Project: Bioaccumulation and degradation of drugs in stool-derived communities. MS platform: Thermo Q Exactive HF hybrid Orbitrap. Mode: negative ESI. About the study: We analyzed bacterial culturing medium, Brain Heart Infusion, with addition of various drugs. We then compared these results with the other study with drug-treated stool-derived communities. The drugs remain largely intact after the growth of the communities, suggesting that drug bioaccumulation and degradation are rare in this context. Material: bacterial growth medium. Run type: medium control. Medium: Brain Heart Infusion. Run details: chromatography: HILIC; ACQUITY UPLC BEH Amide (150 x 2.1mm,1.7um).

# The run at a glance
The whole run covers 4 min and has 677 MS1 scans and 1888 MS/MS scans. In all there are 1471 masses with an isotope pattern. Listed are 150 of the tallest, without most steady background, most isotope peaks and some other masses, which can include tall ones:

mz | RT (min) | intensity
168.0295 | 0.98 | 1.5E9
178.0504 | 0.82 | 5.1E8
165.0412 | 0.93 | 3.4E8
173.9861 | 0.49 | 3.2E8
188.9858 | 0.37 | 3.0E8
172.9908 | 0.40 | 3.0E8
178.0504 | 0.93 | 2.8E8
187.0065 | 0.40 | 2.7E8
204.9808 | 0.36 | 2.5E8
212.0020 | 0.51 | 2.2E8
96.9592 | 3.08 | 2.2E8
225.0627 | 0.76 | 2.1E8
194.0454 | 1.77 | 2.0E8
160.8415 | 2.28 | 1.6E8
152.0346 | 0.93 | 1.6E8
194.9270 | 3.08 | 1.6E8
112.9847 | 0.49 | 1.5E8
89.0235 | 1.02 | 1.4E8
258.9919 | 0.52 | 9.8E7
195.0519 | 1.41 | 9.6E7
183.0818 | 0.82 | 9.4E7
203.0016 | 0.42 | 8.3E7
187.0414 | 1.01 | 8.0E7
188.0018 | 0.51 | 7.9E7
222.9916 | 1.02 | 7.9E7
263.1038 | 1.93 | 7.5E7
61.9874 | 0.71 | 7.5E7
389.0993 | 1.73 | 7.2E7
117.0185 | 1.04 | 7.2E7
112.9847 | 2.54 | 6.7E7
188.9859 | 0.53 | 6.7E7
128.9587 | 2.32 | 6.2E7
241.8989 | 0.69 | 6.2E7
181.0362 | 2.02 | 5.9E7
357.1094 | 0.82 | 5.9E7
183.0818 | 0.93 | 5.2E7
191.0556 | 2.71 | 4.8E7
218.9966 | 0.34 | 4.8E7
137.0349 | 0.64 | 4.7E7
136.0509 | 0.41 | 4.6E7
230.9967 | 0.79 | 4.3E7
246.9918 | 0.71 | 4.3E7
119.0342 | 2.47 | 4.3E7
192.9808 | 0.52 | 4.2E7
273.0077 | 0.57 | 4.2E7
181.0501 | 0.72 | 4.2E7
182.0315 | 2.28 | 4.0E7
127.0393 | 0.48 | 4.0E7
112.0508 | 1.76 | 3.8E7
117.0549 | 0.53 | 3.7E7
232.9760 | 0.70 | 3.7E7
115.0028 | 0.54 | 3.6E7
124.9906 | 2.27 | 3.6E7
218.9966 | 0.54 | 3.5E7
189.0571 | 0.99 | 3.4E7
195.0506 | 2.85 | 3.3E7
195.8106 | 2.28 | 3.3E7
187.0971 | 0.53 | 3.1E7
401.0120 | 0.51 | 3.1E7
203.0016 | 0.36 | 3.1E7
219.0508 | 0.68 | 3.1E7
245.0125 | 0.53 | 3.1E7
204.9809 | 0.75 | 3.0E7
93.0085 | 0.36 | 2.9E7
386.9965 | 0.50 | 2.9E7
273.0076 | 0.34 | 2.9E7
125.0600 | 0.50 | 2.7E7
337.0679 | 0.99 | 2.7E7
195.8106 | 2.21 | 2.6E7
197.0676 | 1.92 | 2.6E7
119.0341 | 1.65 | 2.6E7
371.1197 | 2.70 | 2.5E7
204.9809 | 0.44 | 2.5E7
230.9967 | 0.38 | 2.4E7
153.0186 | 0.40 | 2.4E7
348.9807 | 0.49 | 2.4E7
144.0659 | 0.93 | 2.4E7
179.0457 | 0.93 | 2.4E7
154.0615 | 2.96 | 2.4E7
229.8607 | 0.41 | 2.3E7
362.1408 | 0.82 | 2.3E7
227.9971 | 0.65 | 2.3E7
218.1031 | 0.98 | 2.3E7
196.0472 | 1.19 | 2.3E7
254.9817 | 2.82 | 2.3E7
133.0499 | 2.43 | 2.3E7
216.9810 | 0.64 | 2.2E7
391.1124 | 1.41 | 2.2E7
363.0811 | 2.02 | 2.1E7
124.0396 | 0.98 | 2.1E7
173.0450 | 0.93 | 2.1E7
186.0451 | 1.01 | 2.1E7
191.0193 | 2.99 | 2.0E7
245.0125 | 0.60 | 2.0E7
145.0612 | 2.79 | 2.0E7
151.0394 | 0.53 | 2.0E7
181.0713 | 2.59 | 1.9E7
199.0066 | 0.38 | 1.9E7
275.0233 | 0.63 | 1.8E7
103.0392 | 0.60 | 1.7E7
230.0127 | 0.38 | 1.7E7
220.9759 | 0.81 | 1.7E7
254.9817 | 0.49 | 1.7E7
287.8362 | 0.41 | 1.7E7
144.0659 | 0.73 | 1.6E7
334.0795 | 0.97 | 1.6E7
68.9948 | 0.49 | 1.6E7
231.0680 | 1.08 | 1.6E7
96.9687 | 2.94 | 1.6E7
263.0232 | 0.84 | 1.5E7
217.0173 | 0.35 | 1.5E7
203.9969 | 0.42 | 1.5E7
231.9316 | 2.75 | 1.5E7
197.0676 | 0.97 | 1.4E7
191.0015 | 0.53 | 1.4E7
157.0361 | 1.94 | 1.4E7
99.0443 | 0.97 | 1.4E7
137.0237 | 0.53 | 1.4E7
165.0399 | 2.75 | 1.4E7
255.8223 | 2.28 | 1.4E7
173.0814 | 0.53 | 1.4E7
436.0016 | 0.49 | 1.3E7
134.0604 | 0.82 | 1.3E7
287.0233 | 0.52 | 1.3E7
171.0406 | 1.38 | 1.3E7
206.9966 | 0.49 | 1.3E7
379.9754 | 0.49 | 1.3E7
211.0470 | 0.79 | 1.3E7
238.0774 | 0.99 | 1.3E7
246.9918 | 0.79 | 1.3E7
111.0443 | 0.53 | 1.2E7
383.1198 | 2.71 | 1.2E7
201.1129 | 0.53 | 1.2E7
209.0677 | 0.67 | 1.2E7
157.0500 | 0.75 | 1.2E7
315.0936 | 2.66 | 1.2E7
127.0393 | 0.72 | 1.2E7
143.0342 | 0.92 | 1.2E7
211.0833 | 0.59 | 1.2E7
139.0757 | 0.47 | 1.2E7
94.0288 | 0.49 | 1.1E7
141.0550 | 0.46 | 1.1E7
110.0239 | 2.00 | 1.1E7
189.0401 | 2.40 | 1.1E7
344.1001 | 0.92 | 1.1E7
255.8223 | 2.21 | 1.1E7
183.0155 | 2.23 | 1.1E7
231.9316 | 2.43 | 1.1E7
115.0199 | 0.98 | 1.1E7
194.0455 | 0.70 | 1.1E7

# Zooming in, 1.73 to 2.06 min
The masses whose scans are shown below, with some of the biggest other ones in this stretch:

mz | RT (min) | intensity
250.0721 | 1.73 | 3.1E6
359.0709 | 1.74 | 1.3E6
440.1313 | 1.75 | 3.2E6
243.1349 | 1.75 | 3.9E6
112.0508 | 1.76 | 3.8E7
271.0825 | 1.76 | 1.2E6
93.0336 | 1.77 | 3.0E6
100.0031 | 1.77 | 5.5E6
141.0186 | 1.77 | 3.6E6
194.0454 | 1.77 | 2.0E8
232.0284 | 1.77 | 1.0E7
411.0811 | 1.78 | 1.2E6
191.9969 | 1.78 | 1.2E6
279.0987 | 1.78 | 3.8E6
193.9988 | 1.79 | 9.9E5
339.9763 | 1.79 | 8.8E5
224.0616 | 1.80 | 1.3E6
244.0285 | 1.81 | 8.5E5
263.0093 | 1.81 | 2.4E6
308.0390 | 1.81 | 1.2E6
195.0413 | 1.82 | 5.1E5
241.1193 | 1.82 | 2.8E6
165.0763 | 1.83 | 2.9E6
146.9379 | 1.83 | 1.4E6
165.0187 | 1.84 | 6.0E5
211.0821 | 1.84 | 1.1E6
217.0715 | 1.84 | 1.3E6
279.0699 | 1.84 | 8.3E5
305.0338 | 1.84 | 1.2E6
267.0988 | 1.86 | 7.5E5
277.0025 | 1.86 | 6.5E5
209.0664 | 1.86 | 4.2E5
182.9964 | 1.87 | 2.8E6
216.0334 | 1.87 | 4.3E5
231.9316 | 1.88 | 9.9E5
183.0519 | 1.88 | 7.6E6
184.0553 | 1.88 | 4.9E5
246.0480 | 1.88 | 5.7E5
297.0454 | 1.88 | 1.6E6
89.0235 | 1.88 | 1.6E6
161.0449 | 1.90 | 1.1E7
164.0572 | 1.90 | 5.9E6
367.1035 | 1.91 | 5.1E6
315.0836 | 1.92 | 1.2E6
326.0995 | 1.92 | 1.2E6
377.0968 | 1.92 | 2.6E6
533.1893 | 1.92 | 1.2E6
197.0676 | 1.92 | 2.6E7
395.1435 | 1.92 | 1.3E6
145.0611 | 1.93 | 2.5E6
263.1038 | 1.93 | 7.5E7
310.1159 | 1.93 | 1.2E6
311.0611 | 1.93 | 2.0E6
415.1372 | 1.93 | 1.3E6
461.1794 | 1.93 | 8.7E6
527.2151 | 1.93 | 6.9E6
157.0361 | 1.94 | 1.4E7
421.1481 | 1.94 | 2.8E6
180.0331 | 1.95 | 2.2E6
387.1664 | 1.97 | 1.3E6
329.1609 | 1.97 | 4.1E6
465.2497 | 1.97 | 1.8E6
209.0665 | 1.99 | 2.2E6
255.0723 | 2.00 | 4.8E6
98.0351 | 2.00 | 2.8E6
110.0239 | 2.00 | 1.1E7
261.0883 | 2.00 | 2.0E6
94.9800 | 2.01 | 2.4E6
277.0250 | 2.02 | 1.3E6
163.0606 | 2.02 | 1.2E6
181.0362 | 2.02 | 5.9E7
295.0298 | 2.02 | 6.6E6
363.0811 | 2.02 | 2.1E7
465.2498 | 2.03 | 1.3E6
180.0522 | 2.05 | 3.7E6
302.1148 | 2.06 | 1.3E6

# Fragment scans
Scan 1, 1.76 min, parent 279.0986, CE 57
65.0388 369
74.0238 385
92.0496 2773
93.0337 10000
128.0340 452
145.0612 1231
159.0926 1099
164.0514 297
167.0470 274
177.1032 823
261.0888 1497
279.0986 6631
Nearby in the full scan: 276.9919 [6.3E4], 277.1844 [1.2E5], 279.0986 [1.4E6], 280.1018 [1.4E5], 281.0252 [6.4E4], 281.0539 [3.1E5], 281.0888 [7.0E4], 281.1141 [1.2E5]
Ion C13H15N2O5-, likely [M-H]- of C13H16N2O5; structure open. Estimated probability 0.99. Class: Carboxylic acids and derivatives.
Fragment ions:
- 92.0496 C6H6N-
- 93.0337 C6H5O-
- 128.0340 C5H6NO3-
- 145.0612 C5H9N2O3-
- 159.0926 C10H11N2-
- 177.1032 C10H13N2O-
- 261.0888 C13H13N2O4- loss of H2O
- 279.0986 precursor
Candidates for C13H16N2O5 [M-H]-, with the chance of each:
- 5-amino-5-oxo-2-[(2-phenoxyacetyl)amino]pentanoic acid, NC(=O)CCC(NC(=O)COc1ccccc1)C(=O)O (in silico), p=0.22
- none of these, p=0.78

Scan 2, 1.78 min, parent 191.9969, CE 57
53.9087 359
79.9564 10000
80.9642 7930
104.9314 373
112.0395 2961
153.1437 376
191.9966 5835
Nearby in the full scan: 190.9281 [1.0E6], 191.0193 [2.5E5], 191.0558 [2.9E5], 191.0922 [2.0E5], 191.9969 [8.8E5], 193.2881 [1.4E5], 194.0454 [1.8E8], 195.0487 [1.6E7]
Ion C5H6NO5S-, likely [M-H]- of C5H7NO5S; structure open. Estimated probability 0.85.
Fragment ions:
- 80.9642 HO3S-
- 112.0395 C5H6NO2- loss of SO3
- 191.9966 precursor
Candidates for C5H7NO5S [M-H]-, with the chance of each:
- 2,3-dihydroxy-1H-pyridine-2-sulfonic acid, O=S(=O)(O)C1(O)NC=CC=C1O, p=0.07
- (2,4-dioxopyrrolidin-1-yl)methanesulfonic acid, O=C1CC(=O)N(CS(=O)(=O)O)C1, p=0.06
- C=C(CO)C(C#N)OS(=O)(=O)O (in silico), p=0.03
- none of these, p=0.84

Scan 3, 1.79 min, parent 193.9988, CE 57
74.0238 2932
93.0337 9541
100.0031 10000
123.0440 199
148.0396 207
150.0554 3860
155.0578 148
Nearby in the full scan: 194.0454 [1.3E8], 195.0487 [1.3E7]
No annotation. The spectrum may be mixed.

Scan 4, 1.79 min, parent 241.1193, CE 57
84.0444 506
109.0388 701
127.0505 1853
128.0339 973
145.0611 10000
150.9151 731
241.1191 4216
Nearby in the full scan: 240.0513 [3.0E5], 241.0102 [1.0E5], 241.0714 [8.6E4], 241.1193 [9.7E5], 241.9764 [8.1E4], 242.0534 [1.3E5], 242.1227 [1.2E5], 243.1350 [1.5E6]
Ion C11H17N2O4-, likely [M-H]- of C11H18N2O4; structure open. Estimated probability 0.99.
Fragment ions:
- 84.0444 C4H6NO-
- 109.0388 C5H5N2O-
- 127.0505 C5H7N2O2-
- 128.0339 C5H6NO3-
- 145.0611 C5H9N2O3- loss of C6H8O
- 241.1191 precursor
Candidates for C11H18N2O4 [M-H]-, with the chance of each:
- CCC=CCC(=O)NC(CCC(N)=O)C(=O)O (in silico), p=0.12
- none of these, p=0.88

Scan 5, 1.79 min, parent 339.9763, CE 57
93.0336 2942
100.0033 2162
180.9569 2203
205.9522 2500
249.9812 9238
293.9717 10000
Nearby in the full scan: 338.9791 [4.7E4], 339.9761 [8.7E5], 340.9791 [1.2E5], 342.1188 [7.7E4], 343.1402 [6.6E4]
Mass differences fit CH2O2 to 293.9717.

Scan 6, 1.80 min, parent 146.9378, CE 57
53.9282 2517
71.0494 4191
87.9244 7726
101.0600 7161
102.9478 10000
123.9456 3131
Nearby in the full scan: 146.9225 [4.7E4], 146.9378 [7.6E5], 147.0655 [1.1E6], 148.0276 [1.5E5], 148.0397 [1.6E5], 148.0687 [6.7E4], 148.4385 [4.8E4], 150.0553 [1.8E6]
Reads as iron adduct ion (FeC2H3O4-). Estimated probability 0.92. The spectrum may be mixed.

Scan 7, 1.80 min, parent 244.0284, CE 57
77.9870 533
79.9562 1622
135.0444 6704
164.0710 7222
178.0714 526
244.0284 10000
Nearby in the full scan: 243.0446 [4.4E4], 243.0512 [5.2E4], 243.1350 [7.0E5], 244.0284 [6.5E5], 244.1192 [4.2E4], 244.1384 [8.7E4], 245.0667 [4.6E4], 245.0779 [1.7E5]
Ion C9H10NO5S-, likely [M-H]- of C9H11NO5S; structure open. Estimated probability 0.75.
Fragment ions:
- 135.0444 C8H7O2-
- 164.0710 C9H10NO2- loss of SO3
- 244.0284 precursor

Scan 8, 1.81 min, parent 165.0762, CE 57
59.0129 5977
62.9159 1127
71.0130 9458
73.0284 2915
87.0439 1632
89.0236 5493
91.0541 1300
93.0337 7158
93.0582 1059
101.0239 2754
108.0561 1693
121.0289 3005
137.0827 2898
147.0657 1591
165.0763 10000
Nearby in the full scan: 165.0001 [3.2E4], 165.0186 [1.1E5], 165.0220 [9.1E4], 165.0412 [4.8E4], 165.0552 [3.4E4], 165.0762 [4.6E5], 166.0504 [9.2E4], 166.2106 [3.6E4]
Tentatively Fucitol, CC(O)C(O)C(O)C(O)CO (C6H14O5, [M-H]-). Estimated probability 0.69. Class: Organooxygen compounds.
Fragment ions:
- 59.0129 C2H3O2-
- 71.0130 C3H3O2-
- 73.0284 C3H5O2- loss of C3H8O3
- 87.0439 C4H7O2- loss of C2H6O3
- 89.0236 C3H5O3- loss of C3H8O2
- 93.0337 C6H5O-
- 101.0239 C4H5O3-
- 147.0657 C6H11O4- loss of H2O
- 165.0763 precursor
Candidates for C6H14O5 [M-H]-, with the chance of each:
- Fucitol, CC(O)C(O)C(O)C(O)CO, p=0.69
- none of these, p=0.31

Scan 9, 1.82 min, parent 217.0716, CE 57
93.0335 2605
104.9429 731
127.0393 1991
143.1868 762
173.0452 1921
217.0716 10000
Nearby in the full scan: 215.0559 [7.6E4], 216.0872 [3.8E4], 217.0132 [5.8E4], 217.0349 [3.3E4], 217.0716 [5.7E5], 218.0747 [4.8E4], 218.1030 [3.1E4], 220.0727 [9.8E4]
The ion is C9H13O6-. Estimated probability 0.98.
Fragment ions:
- 93.0335 C6H5O-
- 127.0393 C6H7O3- loss of C3H6O3
- 173.0452 C7H9O5- loss of C2H4O
- 217.0716 precursor

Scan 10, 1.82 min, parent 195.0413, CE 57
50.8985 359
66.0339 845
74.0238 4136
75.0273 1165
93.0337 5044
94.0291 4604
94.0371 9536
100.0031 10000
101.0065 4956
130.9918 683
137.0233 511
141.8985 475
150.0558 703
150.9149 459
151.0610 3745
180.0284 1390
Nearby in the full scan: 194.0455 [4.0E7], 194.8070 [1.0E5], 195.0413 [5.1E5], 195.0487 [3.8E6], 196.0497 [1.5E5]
Candidate ion formulas, none certain: C8H7N2O4-, score 0.86. Top candidate: [M-H]- of C8H8N2O4. Under C8H7N2O4-: fragment formulas: 137.0233 C7H5O3-, 100.0031 C3H2NO3-, 94.0291 C5H4NO-, 93.0337 C6H5O-, 74.0238 C2H4NO2-, 66.0339 C4H4N-. The spectrum may be mixed.

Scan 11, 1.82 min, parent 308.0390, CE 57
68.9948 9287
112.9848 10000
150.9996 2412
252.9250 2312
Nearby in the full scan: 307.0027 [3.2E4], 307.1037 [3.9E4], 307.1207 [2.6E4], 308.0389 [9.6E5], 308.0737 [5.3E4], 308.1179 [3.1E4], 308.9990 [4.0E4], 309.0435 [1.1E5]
The ion is C11H9F3NO6-. Estimated probability 0.98. Class: Carboxylic acids and derivatives. This ion alone may not settle the call.
Fragment ions:
- 68.9948 CF3-
- 112.9848 C2F3O2-

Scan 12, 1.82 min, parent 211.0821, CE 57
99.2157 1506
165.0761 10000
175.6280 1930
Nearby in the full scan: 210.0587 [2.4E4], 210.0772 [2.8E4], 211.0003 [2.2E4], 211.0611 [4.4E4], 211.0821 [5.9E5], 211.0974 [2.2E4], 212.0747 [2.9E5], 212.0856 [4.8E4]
Comes out with scan 8, and the two masses fit one molecule, C6H14O5, as [M-H]- there and [M+HCOO]- here. From this scan alone: The ion is C8H11N4O3-. This ion alone may not settle the call. Estimated probability 0.97.
Fragment ions:
- 165.0761 C7H9N4O- loss of CH2O2

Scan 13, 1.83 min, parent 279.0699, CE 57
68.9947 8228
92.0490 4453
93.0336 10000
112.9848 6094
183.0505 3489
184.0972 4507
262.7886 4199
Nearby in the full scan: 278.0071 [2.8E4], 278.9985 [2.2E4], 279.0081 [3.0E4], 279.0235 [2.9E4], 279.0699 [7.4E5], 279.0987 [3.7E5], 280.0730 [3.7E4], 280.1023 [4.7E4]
Elutes with scan 8, and together they fit one molecule, C6H14O5, as [M-H]- there and [M+CF3COO]- here. Tentatively Fucitol, CC(O)C(O)C(O)C(O)CO (C6H14O5, [M+CF3COO]-). This ion alone may not settle the call. Estimated probability 0.67.
Fragment ions:
- 68.9947 CF3-
- 112.9848 C2F3O2-
- 183.0505 C5H11O7- loss of C3H3F3

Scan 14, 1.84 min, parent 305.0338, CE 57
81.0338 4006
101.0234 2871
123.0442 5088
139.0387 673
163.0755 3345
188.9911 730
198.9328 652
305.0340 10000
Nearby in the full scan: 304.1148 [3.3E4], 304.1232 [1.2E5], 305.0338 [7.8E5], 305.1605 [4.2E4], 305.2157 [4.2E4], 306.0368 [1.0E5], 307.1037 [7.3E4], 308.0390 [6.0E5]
[M-H]- of C11H14O8S; a weak lead is O=C(O)CCC(O)Cc1cc(O)cc(OS(=O)(=O)O)c1 or something close to it. Estimated probability 0.51.
Fragment ions:
- 81.0338 C5H5O-
- 101.0234 C4H5O3-
- 123.0442 C7H7O2-
- 139.0387 C7H7O3-
- 163.0755 C10H11O2-
- 305.0340 precursor
Candidates for C11H14O8S [M-H]-, with the chance of each:
- O=C(O)CCC(O)Cc1cc(O)cc(OS(=O)(=O)O)c1, p=0.17
- 4-Hydroxy-5-(3',4'-dihydroxyphenyl)-valeric acid 4'-sulfate, O=C(O)CCC(O)Cc1ccc(OS(=O)(=O)O)c(O)c1, p=0.04
- none of these, p=0.79

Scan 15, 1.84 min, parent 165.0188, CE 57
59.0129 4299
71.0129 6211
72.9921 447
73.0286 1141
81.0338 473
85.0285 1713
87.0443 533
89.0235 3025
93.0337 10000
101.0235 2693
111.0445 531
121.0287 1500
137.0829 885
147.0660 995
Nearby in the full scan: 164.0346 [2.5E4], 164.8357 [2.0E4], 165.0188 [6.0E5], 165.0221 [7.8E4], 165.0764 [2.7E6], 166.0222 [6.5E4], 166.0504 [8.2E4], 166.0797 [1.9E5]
Ion formula probably C8H5O4-. The spectrum may be mixed.

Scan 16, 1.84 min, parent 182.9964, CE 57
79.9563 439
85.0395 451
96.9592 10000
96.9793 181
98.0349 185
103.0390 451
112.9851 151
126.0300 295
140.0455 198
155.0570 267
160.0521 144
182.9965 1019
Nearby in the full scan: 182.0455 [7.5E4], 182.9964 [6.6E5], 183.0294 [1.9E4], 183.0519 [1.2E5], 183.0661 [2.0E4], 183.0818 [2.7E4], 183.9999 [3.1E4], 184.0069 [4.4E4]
Ion C4H7O6S-, likely [M-H]- of C4H8O6S; structure open. Estimated probability 0.73.
Fragment ions:
- 96.9592 HO4S- loss of C4H6O2
- 103.0390 C4H7O3- loss of SO3
- 182.9965 precursor
Candidates for C4H8O6S [M-H]-, with the chance of each:
- 3-Sulfooxybutanoic acid, CC(CC(=O)O)OS(=O)(=O)O, p=0.11
- dioxolan-4-ylmethyl hydrogen sulfate, O=S(=O)(O)OCC1COOC1, p=0.05
- none of these, p=0.84

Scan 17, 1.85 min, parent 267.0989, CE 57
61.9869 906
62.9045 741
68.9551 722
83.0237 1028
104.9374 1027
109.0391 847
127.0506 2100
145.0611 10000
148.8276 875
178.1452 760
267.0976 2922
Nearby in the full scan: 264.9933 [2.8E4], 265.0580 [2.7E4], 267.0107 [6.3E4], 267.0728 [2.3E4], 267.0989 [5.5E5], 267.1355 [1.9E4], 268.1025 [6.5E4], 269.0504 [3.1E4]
Candidate ion formulas, none certain: C12H15N2O5-, score 0.86. Top candidate: [M-H]- of C12H16N2O5. Under C12H15N2O5-: assigned product ions: 145.0611 C5H9N2O3-, 127.0506 C5H7N2O2-, 109.0391 C5H5N2O-, 83.0237 C3H3N2O-.

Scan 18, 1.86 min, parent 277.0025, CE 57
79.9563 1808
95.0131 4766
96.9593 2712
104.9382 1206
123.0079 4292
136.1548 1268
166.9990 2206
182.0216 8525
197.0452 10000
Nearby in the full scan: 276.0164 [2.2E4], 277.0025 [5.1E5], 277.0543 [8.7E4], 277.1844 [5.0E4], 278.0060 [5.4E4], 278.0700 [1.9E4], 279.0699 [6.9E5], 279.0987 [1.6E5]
Ion C9H9O8S-, likely [M-H]- of C9H10O8S; structure open. Estimated probability 0.98. Class: Benzene and substituted derivatives.
Fragment ions:
- 95.0131 C5H3O2-
- 96.9593 HO4S-
- 197.0452 C9H9O5- loss of SO3
Candidates for C9H10O8S [M-H]-, with the chance of each:
- Syringic acid sulfate, COc1cc(C(=O)O)cc(OC)c1OS(=O)(=O)O, p=0.07
- methyl 3-hydroxy-5-methoxy-4-sulfooxybenzoate, COC(=O)c1cc(O)c(OS(=O)(=O)O)c(OC)c1, p=0.04
- none of these, p=0.89

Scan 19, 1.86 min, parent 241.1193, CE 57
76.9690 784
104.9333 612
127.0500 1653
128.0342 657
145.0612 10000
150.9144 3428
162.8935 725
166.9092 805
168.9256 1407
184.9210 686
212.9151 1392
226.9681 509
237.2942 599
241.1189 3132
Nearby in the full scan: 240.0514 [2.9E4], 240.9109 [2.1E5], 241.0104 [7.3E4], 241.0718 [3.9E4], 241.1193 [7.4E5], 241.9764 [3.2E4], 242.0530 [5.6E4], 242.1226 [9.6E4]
Ion C11H17N2O4-, likely [M-H]- of C11H18N2O4; structure open. Estimated probability 0.93. Class: Carboxylic acids and derivatives. A better scan would help confirm this.
Fragment ions:
- 127.0500 C5H7N2O2-
- 128.0342 C5H6NO3-
- 145.0612 C5H9N2O3- loss of C6H8O
- 241.1189 precursor
Candidates for C11H18N2O4 [M-H]-, with the chance of each:
- CCC=CCC(=O)NC(CCC(N)=O)C(=O)O (in silico), p=0.11
- none of these, p=0.89

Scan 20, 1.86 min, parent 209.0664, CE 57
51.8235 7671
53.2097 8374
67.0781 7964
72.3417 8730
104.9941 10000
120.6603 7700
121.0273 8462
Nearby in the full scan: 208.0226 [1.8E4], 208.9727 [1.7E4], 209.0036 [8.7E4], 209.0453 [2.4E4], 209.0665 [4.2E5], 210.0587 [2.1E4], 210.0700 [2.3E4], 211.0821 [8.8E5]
Ion formula probably C7H13O7-. This ion alone may not settle the call. Some main peaks are unassigned, so the spectrum may be mixed.

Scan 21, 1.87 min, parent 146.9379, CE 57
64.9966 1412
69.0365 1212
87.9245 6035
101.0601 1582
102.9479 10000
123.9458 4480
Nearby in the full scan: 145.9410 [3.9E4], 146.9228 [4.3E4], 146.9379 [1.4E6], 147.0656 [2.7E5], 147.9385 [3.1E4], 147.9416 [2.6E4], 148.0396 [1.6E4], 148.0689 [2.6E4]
Reads as iron adduct ion (FeC2H3O4-). Estimated probability 0.96.

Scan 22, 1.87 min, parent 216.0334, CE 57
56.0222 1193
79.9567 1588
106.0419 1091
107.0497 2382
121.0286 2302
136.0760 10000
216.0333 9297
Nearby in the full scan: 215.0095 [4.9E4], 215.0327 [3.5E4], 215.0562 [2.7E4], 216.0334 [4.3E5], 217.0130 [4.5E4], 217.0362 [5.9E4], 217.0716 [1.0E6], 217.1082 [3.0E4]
Likely Tyramine O-sulfate, NCCc1ccc(OS(=O)(=O)O)cc1 (C8H11NO4S, [M-H]-). Estimated probability 0.71. Class: Organic sulfuric acids and derivatives.
Fragment ions:
- 107.0497 C7H7O-
- 121.0286 C7H5O2- loss of CH5NO2S
- 136.0760 C8H10NO- (piece *Oc1ccc(CCN)cc1)
- 216.0333 precursor
Candidates for C8H11NO4S [M-H]-, with the chance of each:
- Tyramine O-sulfate, NCCc1ccc(OS(=O)(=O)O)cc1, p=0.71
- m-tyramine sulfate, NCCc1cccc(OS(=O)(=O)O)c1, p=0.04
- none of these, p=0.25

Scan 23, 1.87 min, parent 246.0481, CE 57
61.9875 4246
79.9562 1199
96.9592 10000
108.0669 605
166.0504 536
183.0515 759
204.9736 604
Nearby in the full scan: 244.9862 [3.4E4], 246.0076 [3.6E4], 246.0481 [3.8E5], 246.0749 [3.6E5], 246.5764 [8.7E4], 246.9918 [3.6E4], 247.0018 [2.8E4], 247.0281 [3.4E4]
Reads as inorganic or metal-containing ion. Estimated probability 0.65. The spectrum may be mixed.

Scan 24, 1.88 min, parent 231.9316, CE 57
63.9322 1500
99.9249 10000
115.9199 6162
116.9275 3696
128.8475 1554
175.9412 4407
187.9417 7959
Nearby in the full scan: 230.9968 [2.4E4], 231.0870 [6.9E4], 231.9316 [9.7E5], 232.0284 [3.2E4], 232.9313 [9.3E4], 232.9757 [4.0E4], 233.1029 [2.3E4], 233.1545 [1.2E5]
Reads as inorganic or metal-containing ion. Estimated probability 0.80.

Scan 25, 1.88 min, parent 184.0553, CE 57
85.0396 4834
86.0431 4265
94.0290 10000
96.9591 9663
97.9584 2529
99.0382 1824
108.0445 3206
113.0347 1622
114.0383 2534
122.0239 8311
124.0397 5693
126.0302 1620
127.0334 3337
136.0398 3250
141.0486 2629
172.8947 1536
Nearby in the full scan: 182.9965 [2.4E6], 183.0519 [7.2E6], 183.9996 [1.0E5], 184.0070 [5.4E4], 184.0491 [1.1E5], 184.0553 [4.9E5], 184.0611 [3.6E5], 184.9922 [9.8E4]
No confident match or formula. The spectrum may be mixed.

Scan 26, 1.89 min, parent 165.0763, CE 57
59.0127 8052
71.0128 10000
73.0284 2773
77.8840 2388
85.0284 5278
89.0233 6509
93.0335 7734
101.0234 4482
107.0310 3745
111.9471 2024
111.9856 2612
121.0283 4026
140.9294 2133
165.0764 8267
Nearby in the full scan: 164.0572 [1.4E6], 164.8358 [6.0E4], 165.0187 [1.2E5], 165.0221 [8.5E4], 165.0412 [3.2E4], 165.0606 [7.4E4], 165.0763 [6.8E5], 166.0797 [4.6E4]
Tentatively Fucitol, CC(O)C(O)C(O)C(O)CO (C6H14O5, [M-H]-). Estimated probability 0.69.
Fragment ions:
- 59.0127 C2H3O2-
- 71.0128 C3H3O2-
- 73.0284 C3H5O2- loss of C3H8O3
- 85.0284 C4H5O2-
- 89.0233 C3H5O3- loss of C3H8O2
- 93.0335 C6H5O-
- 101.0234 C4H5O3-
- 165.0764 precursor
Candidates for C6H14O5 [M-H]-, with the chance of each:
- Fucitol, CC(O)C(O)C(O)C(O)CO, p=0.69
- none of these, p=0.31

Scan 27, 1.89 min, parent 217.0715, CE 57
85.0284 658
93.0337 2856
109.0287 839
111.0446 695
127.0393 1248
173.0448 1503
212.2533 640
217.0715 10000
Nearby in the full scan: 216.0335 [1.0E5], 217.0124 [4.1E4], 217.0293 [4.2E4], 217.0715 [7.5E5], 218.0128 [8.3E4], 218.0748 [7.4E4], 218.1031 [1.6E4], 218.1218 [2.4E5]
The ion is C9H13O6-. Estimated probability 0.98.
Fragment ions:
- 85.0284 C4H5O2-
- 93.0337 C6H5O-
- 109.0287 C6H5O2-
- 111.0446 C6H7O2-
- 127.0393 C6H7O3- loss of C3H6O3
- 173.0448 C7H9O5- loss of C2H4O
- 217.0715 precursor

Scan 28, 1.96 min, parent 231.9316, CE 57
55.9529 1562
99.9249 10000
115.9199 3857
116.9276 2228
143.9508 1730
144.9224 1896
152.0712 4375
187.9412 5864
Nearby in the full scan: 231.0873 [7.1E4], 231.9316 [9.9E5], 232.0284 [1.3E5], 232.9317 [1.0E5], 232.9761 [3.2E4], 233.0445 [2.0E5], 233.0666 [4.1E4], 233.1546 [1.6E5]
Reads as inorganic or metal-containing ion. Estimated probability 0.80.

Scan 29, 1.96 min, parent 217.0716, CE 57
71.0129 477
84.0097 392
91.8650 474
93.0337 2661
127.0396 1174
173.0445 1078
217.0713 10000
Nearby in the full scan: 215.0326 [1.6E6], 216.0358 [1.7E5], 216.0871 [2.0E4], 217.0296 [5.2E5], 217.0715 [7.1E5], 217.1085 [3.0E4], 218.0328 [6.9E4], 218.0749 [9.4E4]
The ion is C9H13O6-. Estimated probability 0.98.
Fragment ions:
- 71.0129 C3H3O2-
- 93.0337 C6H5O-
- 127.0396 C6H7O3- loss of C3H6O3
- 173.0445 C7H9O5- loss of C2H4O
- 217.0713 precursor

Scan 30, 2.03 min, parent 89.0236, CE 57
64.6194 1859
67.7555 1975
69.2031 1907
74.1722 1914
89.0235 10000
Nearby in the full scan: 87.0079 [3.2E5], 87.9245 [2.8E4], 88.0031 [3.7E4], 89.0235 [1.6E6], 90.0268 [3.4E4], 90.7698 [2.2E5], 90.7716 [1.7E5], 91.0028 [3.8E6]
The ion is C3H5O3-. May be an in-source fragment.

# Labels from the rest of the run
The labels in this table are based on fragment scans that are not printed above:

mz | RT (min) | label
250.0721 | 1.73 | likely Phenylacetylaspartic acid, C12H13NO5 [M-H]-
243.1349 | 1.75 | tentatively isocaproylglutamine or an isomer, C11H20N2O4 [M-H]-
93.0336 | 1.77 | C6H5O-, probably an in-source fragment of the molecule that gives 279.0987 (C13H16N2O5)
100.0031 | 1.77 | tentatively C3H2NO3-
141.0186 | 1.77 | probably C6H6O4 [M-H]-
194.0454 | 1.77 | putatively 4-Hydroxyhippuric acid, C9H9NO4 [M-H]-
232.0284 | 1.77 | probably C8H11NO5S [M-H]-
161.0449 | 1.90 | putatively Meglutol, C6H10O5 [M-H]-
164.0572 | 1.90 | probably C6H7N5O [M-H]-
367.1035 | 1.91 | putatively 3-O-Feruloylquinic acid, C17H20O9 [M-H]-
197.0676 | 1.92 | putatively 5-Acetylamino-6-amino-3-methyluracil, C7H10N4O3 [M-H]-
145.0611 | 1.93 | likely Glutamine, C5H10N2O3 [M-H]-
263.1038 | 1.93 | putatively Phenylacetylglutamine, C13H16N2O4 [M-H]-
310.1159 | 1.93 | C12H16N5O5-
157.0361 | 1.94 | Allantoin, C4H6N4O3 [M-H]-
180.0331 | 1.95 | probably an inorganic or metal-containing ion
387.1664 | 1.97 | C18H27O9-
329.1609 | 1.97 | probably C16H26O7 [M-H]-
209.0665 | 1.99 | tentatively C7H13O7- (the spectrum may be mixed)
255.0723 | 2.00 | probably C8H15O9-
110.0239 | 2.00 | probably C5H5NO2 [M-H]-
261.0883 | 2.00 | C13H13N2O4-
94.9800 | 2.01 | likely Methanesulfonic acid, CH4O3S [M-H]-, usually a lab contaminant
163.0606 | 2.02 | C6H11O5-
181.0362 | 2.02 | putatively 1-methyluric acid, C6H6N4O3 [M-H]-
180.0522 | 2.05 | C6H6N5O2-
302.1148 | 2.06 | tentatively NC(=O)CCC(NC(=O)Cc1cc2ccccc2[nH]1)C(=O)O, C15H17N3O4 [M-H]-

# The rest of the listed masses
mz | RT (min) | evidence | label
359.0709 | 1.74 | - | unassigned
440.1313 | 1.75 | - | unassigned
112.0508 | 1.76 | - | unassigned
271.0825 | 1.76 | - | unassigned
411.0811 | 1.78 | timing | probably [2M+Na-2H]- of the molecule that gives 194.0454 (putatively 4-Hydroxyhippuric acid)
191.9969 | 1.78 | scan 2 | probably C5H7NO5S [M-H]-
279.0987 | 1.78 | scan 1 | probably C13H16N2O5 [M-H]-
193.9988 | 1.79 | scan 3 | unassigned
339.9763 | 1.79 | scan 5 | unassigned
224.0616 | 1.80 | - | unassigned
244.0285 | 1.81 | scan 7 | probably C9H11NO5S [M-H]-
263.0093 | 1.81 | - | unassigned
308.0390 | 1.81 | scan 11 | probably C11H9F3NO6-
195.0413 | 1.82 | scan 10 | unassigned
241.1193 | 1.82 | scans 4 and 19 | probably C11H18N2O4 [M-H]-
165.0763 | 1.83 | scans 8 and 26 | tentatively Fucitol, C6H14O5 [M-H]-
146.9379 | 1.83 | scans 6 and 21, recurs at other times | probably an iron adduct ion (perhaps background, or a peak's tail)
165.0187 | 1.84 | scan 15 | tentatively C8H5O4- (the spectrum may be mixed)
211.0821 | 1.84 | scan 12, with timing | probably C8H11N4O3-, though it may just be [M+HCOO]- of the molecule that gives 165.0763 (tentatively Fucitol)
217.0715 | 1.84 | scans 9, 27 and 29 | C9H13O6-
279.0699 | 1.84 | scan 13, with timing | probably [M+CF3COO]- of the molecule that gives 165.0763 (tentatively Fucitol)
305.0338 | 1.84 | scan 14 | tentatively O=C(O)CCC(O)Cc1cc(O)cc(OS(=O)(=O)O)c1 or an isomer, C11H14O8S [M-H]-
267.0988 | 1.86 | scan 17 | unassigned
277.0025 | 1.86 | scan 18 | probably C9H10O8S [M-H]-
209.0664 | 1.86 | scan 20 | tentatively C7H13O7- (the spectrum may be mixed)
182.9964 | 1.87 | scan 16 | probably C4H8O6S [M-H]-
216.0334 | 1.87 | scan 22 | likely Tyramine O-sulfate, C8H11NO4S [M-H]-
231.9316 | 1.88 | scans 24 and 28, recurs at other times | probably an inorganic or metal-containing ion (perhaps background, or a peak's tail)
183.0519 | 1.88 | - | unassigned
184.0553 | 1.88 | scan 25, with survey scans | probably an isotope peak of 183.0519
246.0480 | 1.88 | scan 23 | probably an inorganic or metal-containing ion
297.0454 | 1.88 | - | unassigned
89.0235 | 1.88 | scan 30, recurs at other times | probably C3H5O3- (perhaps background, or a peak's tail)
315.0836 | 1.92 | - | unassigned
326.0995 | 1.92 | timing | probably [M+NO3]- of the molecule that gives 263.1038 (putatively Phenylacetylglutamine)
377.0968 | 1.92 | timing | probably [M+CF3COO]- of the molecule that gives 263.1038 (putatively Phenylacetylglutamine)
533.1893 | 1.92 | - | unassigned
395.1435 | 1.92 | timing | probably [2M-H]- of the molecule that gives 197.0676 (putatively 5-Acetylamino-6-amino-3-methyluracil)
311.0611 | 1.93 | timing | probably [M+CF3COO]- of the molecule that gives 197.0676 (putatively 5-Acetylamino-6-amino-3-methyluracil)
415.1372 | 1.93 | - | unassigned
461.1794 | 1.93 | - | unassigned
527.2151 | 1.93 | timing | probably [2M-H]- of the molecule that gives 263.1038 (putatively Phenylacetylglutamine)
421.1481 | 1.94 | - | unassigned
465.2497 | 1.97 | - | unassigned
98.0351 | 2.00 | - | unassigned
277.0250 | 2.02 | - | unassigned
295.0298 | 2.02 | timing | probably [M+CF3COO]- of the molecule that gives 181.0362 (putatively 1-methyluric acid)
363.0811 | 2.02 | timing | probably [2M-H]- of the molecule that gives 181.0362 (putatively 1-methyluric acid)
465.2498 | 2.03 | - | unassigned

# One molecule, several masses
- At 1.77 min, 2 masses probably come from one molecule, putatively 4-Hydroxyhippuric acid (C9H9NO4): 194.0454 [M-H]- and 411.0811 [2M+Na-2H]-.
- At 1.78 min, 2 masses probably come from one molecule, C13H16N2O5: 279.0987 [M-H]- and 93.0336 fragment.
- At 1.83 min, 2 masses probably come from one molecule, tentatively Fucitol (C6H14O5): 165.0763 [M-H]- and 279.0699 [M+CF3COO]-.
- At 1.92 min, 3 masses probably come from one molecule, putatively 5-Acetylamino-6-amino-3-methyluracil (C7H10N4O3): 197.0676 [M-H]-, 311.0611 [M+CF3COO]- and 395.1435 [2M-H]-.
- At 1.93 min, 4 masses probably come from one molecule, putatively Phenylacetylglutamine (C13H16N2O4): 263.1038 [M-H]-, 326.0995 [M+NO3]-, 377.0968 [M+CF3COO]- and 527.2151 [2M-H]-.
- At 2.02 min, 3 masses probably come from one molecule, putatively 1-methyluric acid (C6H6N4O3): 181.0362 [M-H]-, 295.0298 [M+CF3COO]- and 363.0811 [2M-H]-.